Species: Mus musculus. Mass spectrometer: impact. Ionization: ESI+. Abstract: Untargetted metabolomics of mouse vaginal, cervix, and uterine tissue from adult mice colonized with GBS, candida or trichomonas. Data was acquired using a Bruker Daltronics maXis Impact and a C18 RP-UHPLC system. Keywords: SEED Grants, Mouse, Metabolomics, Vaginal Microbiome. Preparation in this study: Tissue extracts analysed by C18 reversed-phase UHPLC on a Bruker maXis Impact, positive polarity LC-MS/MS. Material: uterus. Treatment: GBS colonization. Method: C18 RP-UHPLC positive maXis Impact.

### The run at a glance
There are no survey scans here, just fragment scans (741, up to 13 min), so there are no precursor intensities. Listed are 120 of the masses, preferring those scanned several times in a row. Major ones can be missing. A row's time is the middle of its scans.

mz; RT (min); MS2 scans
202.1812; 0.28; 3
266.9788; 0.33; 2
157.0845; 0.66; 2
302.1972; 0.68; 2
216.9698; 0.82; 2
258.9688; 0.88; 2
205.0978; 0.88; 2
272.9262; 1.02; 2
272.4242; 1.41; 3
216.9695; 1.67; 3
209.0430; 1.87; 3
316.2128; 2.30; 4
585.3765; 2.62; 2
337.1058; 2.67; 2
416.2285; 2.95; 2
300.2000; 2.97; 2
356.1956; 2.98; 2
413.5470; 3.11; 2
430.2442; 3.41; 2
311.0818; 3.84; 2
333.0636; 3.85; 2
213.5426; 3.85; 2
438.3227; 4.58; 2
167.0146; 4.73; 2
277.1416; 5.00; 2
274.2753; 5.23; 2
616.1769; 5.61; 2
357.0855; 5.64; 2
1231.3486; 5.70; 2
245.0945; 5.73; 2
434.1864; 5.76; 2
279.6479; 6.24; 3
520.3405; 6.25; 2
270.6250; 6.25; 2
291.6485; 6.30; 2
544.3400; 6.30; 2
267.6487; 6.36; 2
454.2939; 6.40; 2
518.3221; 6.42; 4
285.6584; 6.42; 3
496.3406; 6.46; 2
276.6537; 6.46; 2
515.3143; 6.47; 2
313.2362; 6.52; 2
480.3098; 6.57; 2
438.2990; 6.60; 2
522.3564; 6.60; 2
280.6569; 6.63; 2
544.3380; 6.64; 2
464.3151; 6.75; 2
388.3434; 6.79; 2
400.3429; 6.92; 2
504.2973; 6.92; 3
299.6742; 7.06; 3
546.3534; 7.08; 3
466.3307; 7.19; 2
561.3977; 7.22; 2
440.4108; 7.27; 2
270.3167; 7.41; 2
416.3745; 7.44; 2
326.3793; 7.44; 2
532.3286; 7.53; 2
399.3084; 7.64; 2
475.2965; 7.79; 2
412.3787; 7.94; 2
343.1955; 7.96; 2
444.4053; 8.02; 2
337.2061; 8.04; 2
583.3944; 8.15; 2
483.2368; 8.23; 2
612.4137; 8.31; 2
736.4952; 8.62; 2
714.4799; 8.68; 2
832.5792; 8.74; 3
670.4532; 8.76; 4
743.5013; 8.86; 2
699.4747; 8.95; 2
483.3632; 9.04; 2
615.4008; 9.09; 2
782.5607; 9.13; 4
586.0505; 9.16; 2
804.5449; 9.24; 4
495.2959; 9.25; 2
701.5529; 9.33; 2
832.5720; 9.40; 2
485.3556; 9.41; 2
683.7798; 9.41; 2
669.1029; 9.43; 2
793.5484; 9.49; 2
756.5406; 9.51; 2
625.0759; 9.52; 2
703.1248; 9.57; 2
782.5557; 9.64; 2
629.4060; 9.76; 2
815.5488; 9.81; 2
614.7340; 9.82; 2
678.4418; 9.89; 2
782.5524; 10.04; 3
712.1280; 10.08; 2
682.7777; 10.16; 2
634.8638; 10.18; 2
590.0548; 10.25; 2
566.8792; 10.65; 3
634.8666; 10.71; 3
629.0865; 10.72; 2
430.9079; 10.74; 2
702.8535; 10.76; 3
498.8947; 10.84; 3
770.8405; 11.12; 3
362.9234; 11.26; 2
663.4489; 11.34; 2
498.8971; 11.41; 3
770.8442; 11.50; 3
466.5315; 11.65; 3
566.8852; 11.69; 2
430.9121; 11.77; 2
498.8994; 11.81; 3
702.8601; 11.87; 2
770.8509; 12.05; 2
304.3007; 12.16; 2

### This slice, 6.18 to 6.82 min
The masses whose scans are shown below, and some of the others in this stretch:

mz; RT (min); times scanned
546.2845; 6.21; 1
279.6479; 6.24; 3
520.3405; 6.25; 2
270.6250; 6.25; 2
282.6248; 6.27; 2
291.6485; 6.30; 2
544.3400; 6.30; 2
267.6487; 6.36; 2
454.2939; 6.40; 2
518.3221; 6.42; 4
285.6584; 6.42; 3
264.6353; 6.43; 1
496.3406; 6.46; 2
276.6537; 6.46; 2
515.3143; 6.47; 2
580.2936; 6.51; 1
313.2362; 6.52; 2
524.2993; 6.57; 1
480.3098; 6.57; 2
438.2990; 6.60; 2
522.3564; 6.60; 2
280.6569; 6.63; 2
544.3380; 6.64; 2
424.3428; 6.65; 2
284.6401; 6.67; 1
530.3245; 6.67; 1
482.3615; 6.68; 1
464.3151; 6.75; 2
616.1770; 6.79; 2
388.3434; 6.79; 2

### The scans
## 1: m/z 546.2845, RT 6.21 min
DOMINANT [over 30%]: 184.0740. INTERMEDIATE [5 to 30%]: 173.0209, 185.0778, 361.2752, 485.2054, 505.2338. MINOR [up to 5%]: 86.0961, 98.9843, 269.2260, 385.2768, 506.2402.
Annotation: C26H45NO9P+; most likely C26H44NO9P as [M+H]+. No structure assigned. Likely class: Glycerophospholipids.
Fragment ions:
361.2752: C23H37O3+
184.0740: C5H15NO4P+
173.0209: C3H10O6P+

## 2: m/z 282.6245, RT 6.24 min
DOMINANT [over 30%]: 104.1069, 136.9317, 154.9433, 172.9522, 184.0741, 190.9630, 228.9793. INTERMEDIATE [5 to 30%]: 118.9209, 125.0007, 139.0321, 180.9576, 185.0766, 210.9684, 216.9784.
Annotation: Likely inorganic or metal-containing ion.

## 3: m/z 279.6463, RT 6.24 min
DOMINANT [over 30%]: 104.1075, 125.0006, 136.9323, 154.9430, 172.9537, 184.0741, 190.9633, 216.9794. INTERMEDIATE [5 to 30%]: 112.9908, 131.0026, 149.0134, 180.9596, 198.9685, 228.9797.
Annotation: No confident match or formula.

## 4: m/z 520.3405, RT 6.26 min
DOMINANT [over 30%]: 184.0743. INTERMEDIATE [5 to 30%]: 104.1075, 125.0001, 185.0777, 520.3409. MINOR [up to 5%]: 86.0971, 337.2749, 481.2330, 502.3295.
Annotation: Fragments are those of a lysophosphatidylcholine. Mass fits LPC 18:2, C26H50NO7P, as [M+H]+.
Fragment ions:
520.3409: precursor
184.0743: C5H15NO4P+
125.0001: C2H6O4P+
104.1075: C5H14NO+

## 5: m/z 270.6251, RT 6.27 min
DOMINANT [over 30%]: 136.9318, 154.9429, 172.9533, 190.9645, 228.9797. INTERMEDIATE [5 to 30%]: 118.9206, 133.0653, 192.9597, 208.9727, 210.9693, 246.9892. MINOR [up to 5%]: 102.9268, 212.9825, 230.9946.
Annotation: Likely inorganic or metal-containing ion.

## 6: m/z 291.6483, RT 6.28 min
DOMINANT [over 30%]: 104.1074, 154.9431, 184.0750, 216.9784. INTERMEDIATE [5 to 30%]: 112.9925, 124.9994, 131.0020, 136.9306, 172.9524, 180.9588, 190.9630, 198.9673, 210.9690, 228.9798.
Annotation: Not annotated.

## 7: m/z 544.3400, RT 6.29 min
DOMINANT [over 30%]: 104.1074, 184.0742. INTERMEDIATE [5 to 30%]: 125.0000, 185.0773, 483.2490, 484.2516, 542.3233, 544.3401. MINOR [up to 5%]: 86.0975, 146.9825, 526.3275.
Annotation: Likely the lipid LPC 20:4 (C28H50NO7P, [M+H]+).
Fragment ions:
544.3401: precursor
184.0742: C5H15NO4P+
125.0000: C2H6O4P+
104.1074: C5H14NO+
86.0975: C5H12N+

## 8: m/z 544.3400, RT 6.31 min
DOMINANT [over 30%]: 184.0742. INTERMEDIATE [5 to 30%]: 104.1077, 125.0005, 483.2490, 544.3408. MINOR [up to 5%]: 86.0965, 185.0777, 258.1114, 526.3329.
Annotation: [M+H]+ of LPC 20:4, C28H50NO7P (rule-based lipid annotation). The chain is known only by its carbons and double bonds.
Fragment ions:
544.3408: precursor
184.0742: C5H15NO4P+
125.0005: C2H6O4P+
104.1077: C5H14NO+
86.0965: C5H12N+

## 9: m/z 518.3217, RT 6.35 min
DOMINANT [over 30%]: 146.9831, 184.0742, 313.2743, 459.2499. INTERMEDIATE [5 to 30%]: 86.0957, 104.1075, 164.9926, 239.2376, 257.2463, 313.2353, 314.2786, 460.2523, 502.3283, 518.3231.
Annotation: Ion formula C24H50NNaO7P+; adduct and structure open. Likely class: Glycerophospholipids.
Fragment ions:
518.3231: precursor
459.2499: C21H41NaO7P+ loss of C3H9N
313.2743: C19H37O3+
313.2353: C16H34NaO4+
239.2376: C16H31O+
164.9926: C2H7NaO5P+
146.9831: C2H5NaO4P+
104.1075: C5H14NO+

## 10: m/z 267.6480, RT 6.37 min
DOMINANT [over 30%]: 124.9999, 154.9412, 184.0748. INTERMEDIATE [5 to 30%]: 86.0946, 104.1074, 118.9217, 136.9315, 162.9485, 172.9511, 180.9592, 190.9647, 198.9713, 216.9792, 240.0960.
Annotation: Likely inorganic or metal-containing ion. A better scan would help confirm this.

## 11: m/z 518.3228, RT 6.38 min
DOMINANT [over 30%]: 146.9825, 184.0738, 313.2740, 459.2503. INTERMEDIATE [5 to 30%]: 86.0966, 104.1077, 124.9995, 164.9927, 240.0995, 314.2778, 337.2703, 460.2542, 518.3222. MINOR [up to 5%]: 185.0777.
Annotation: Ion formula C24H50NNaO7P+; adduct and structure open. Likely class: Glycerophospholipids.
Fragment ions:
518.3222: precursor
459.2503: C21H41NaO7P+ loss of C3H9N
313.2740: C19H37O3+
164.9927: C2H7NaO5P+
146.9825: C2H5NaO4P+
104.1077: C5H14NO+
86.0966: C5H12N+

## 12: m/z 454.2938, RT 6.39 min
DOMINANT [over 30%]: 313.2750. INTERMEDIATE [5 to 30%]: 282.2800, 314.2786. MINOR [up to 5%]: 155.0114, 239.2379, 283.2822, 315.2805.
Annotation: Level 3: LPE 16:0 | C21H44NO7P | [M+H]+. Branching and the place of the chain on the backbone are not determined.
Fragment ions:
313.2750: C19H37O3+
282.2800: C18H36NO+
155.0114: C3H8O5P+

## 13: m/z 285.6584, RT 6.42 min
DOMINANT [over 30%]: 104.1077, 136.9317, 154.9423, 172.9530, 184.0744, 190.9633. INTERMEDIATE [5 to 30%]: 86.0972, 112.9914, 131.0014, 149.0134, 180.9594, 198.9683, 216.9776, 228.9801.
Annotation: Likely inorganic or metal-containing ion. A better scan would help confirm this.

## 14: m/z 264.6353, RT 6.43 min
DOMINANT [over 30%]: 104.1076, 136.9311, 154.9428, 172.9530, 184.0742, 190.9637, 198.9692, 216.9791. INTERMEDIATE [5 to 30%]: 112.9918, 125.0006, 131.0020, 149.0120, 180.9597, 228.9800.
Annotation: Likely inorganic or metal-containing ion. A better scan would help confirm this.

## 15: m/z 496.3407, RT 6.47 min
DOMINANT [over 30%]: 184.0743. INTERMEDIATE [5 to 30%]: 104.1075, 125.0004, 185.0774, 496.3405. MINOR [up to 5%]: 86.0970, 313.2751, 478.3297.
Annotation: Lipid: LPC 16:0 (C24H50NO7P, [M+H]+).
Fragment ions:
496.3405: precursor
313.2751: C19H37O3+
184.0743: C5H15NO4P+
125.0004: C2H6O4P+
104.1075: C5H14NO+
86.0970: C5H12N+

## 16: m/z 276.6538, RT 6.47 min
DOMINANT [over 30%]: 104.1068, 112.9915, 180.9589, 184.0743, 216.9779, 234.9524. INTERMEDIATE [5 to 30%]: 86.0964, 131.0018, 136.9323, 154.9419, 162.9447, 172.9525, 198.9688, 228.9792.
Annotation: No confident match or formula.

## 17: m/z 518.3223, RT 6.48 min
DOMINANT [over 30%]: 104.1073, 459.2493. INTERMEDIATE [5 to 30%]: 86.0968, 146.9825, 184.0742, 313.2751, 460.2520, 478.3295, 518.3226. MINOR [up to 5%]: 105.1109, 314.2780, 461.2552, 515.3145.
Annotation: Appears at about the same time as scan 15, and together they fit one molecule, C24H50NO7P, as [M+H]+ there and [M+Na]+ here. [M+Na]+ of C24H50NO7P. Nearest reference: LPC 16:0; the fit is partial. Branching and the place of the chain on the backbone are not determined. Compound class: lysophosphatidylcholine.
Fragment ions:
459.2493: C21H41NaO7P+ loss of C3H9N
313.2751: C19H37O3+
146.9825: C2H5NaO4P+
104.1073: C5H14NO+
86.0968: C5H12N+

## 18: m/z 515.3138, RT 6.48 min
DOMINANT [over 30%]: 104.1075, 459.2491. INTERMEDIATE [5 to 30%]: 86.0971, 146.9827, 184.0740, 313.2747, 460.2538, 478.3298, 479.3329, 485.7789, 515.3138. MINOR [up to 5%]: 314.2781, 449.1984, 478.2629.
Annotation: Unknown.

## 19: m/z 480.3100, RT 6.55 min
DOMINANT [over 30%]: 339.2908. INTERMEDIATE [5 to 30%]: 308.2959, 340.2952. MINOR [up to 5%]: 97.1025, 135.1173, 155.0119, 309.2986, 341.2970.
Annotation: LPE 18:1, C23H46NO7P, [M+H]+; lysophosphatidylethanolamine by its class-specific fragments. Double-bond position and branching are not determined.
Fragment ions:
339.2908: C21H39O3+
308.2959: C20H38NO+
155.0119: C3H8O5P+

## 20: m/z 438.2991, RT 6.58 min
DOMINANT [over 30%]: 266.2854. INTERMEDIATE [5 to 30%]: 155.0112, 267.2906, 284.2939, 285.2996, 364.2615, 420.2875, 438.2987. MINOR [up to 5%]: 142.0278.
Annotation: C21H45NO6P+; most likely C21H44NO6P as [M+H]+. No structure assigned. Likely class: Glycerophospholipids.
Fragment ions:
438.2987: precursor
420.2875: C21H43NO5P+ loss of H2O
364.2615: C18H39NO4P+ loss of C3H6O2
266.2854: C18H36N+
155.0112: C3H8O5P+

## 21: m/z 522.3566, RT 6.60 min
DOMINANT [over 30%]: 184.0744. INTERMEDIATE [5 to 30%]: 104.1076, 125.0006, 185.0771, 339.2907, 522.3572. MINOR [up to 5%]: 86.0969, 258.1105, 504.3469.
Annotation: LPC 18:1, C26H52NO7P, [M+H]+; lysophosphatidylcholine by its class-specific fragments.
Fragment ions:
522.3572: precursor
504.3469: C26H51NO6P+ loss of H2O
339.2907: C21H39O3+
184.0744: C5H15NO4P+
125.0006: C2H6O4P+
104.1076: C5H14NO+

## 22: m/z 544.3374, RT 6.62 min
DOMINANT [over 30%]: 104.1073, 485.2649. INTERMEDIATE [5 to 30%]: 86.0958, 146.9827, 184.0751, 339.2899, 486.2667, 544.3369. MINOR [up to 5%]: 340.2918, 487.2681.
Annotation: Appears at about the same time as scan 21, and the two masses fit one molecule, C26H52NO7P, as [M+H]+ there and [M+Na]+ here. C26H52NO7P, [M+Na]+: LPC 18:1 or an isomer (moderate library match). The chain is known only by its carbons and double bonds. Belongs to lysophosphatidylcholine.
Fragment ions:
544.3369: precursor
485.2649: C23H43NaO7P+ loss of C3H9N
146.9827: C2H5NaO4P+
104.1073: C5H14NO+

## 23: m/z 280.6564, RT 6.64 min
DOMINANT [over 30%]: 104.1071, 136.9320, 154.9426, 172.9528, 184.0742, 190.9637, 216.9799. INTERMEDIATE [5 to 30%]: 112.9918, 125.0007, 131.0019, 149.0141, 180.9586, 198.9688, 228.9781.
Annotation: Likely inorganic or metal-containing ion. A better scan would help confirm this.

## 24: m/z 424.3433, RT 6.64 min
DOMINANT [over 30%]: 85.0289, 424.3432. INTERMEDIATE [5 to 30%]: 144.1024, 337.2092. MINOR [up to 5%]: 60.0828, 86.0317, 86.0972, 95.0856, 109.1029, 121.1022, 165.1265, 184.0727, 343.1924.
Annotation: C25H46NO4+; most likely C25H46NO4 as [M]+. No structure assigned. Likely class: Fatty Acyls.
Fragment ions:
424.3432: precursor
144.1024: C7H14NO2+
121.1022: C9H13+
95.0856: C7H11+
86.0972: C5H12N+
85.0289: C4H5O2+

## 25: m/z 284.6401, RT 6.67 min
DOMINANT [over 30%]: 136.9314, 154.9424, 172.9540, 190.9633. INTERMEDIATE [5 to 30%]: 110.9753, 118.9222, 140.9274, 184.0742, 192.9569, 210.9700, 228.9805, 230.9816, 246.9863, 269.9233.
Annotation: Likely inorganic or metal-containing ion.

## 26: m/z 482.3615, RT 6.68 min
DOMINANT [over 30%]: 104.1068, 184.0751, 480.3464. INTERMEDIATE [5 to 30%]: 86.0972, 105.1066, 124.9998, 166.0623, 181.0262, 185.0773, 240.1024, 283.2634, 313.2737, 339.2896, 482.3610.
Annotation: Likely the lipid LPC O-16:0 (C24H52NO6P, [M+H]+).

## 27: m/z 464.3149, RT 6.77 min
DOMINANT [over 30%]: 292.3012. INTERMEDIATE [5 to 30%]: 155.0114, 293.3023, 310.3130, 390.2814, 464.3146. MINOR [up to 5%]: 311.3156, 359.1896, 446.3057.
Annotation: C23H47NO6P+; most likely C23H46NO6P as [M+H]+. No structure assigned. Likely class: Glycerophospholipids.
Fragment ions:
464.3146: precursor
446.3057: C23H45NO5P+ loss of H2O
310.3130: C20H40NO+
292.3012: C20H38N+
155.0114: C3H8O5P+
Ranked candidates for C23H46NO6P [M+H]+:
0.14 CCCCCC=CCC=CCCCCCCCCNCCOP(=O)(O)OCC(O)CO (in silico)
0.86 something else

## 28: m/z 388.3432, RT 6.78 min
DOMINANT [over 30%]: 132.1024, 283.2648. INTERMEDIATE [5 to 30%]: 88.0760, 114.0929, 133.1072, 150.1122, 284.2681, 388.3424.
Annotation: Likely 2-[bis(2-hydroxyethyl)amino]ethyl hexadecanoate, CCCCCCCCCCCCCCCC(=O)OCCN(CCO)CCO or a close isomer (C22H45NO4, [M+H]+). Likely class: Fatty Acyls.
Fragment ions:
388.3424: precursor
283.2648: C18H35O2+
150.1122: C6H16NO3+
132.1024: C6H14NO2+
88.0760: C4H10NO+

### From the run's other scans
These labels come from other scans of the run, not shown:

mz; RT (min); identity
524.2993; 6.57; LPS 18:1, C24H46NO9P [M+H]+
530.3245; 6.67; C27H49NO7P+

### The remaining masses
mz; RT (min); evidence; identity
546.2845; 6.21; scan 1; probably C26H44NO9P [M+H]+
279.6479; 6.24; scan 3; no label
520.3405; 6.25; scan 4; LPC 18:2, C26H50NO7P [M+H]+
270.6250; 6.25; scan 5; probably an inorganic or metal-containing ion
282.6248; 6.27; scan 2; probably an inorganic or metal-containing ion
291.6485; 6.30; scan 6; no label
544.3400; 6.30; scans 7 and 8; likely LPC 20:4, C28H50NO7P [M+H]+
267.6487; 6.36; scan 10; probably an inorganic or metal-containing ion
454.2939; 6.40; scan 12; LPE 16:0, C21H44NO7P [M+H]+
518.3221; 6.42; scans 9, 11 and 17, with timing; probably [M+Na]+ of the molecule that gives 496.3406 (LPC 16:0)
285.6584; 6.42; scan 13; probably an inorganic or metal-containing ion
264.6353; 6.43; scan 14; probably an inorganic or metal-containing ion
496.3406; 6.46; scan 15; LPC 16:0, C24H50NO7P [M+H]+
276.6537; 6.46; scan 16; no label
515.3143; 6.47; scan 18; no label
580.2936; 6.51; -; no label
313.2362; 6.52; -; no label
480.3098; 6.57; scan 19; LPE 18:1, C23H46NO7P [M+H]+
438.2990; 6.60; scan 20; probably C21H44NO6P [M+H]+
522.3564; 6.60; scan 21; LPC 18:1, C26H52NO7P [M+H]+
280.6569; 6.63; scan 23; probably an inorganic or metal-containing ion
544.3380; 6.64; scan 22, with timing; probably [M+Na]+ of the molecule that gives 522.3564 (LPC 18:1)
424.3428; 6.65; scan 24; probably C25H46NO4 [M]+
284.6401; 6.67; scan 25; probably an inorganic or metal-containing ion
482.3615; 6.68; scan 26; likely LPC O-16:0, C24H52NO6P [M+H]+
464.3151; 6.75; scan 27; probably C23H46NO6P [M+H]+
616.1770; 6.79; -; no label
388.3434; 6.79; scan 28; likely 2-[bis(2-hydroxyethyl)amino]ethyl hexadecanoate or an isomer, C22H45NO4 [M+H]+, usually a lab contaminant

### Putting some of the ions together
- At 6.46 min, 2 masses probably come from one molecule, LPC 16:0 (C24H50NO7P): 496.3406 [M+H]+ and 518.3221 [M+Na]+.
- At 6.60 min, 2 masses probably come from one molecule, LPC 18:1 (C26H52NO7P): 522.3564 [M+H]+ and 544.3380 [M+Na]+.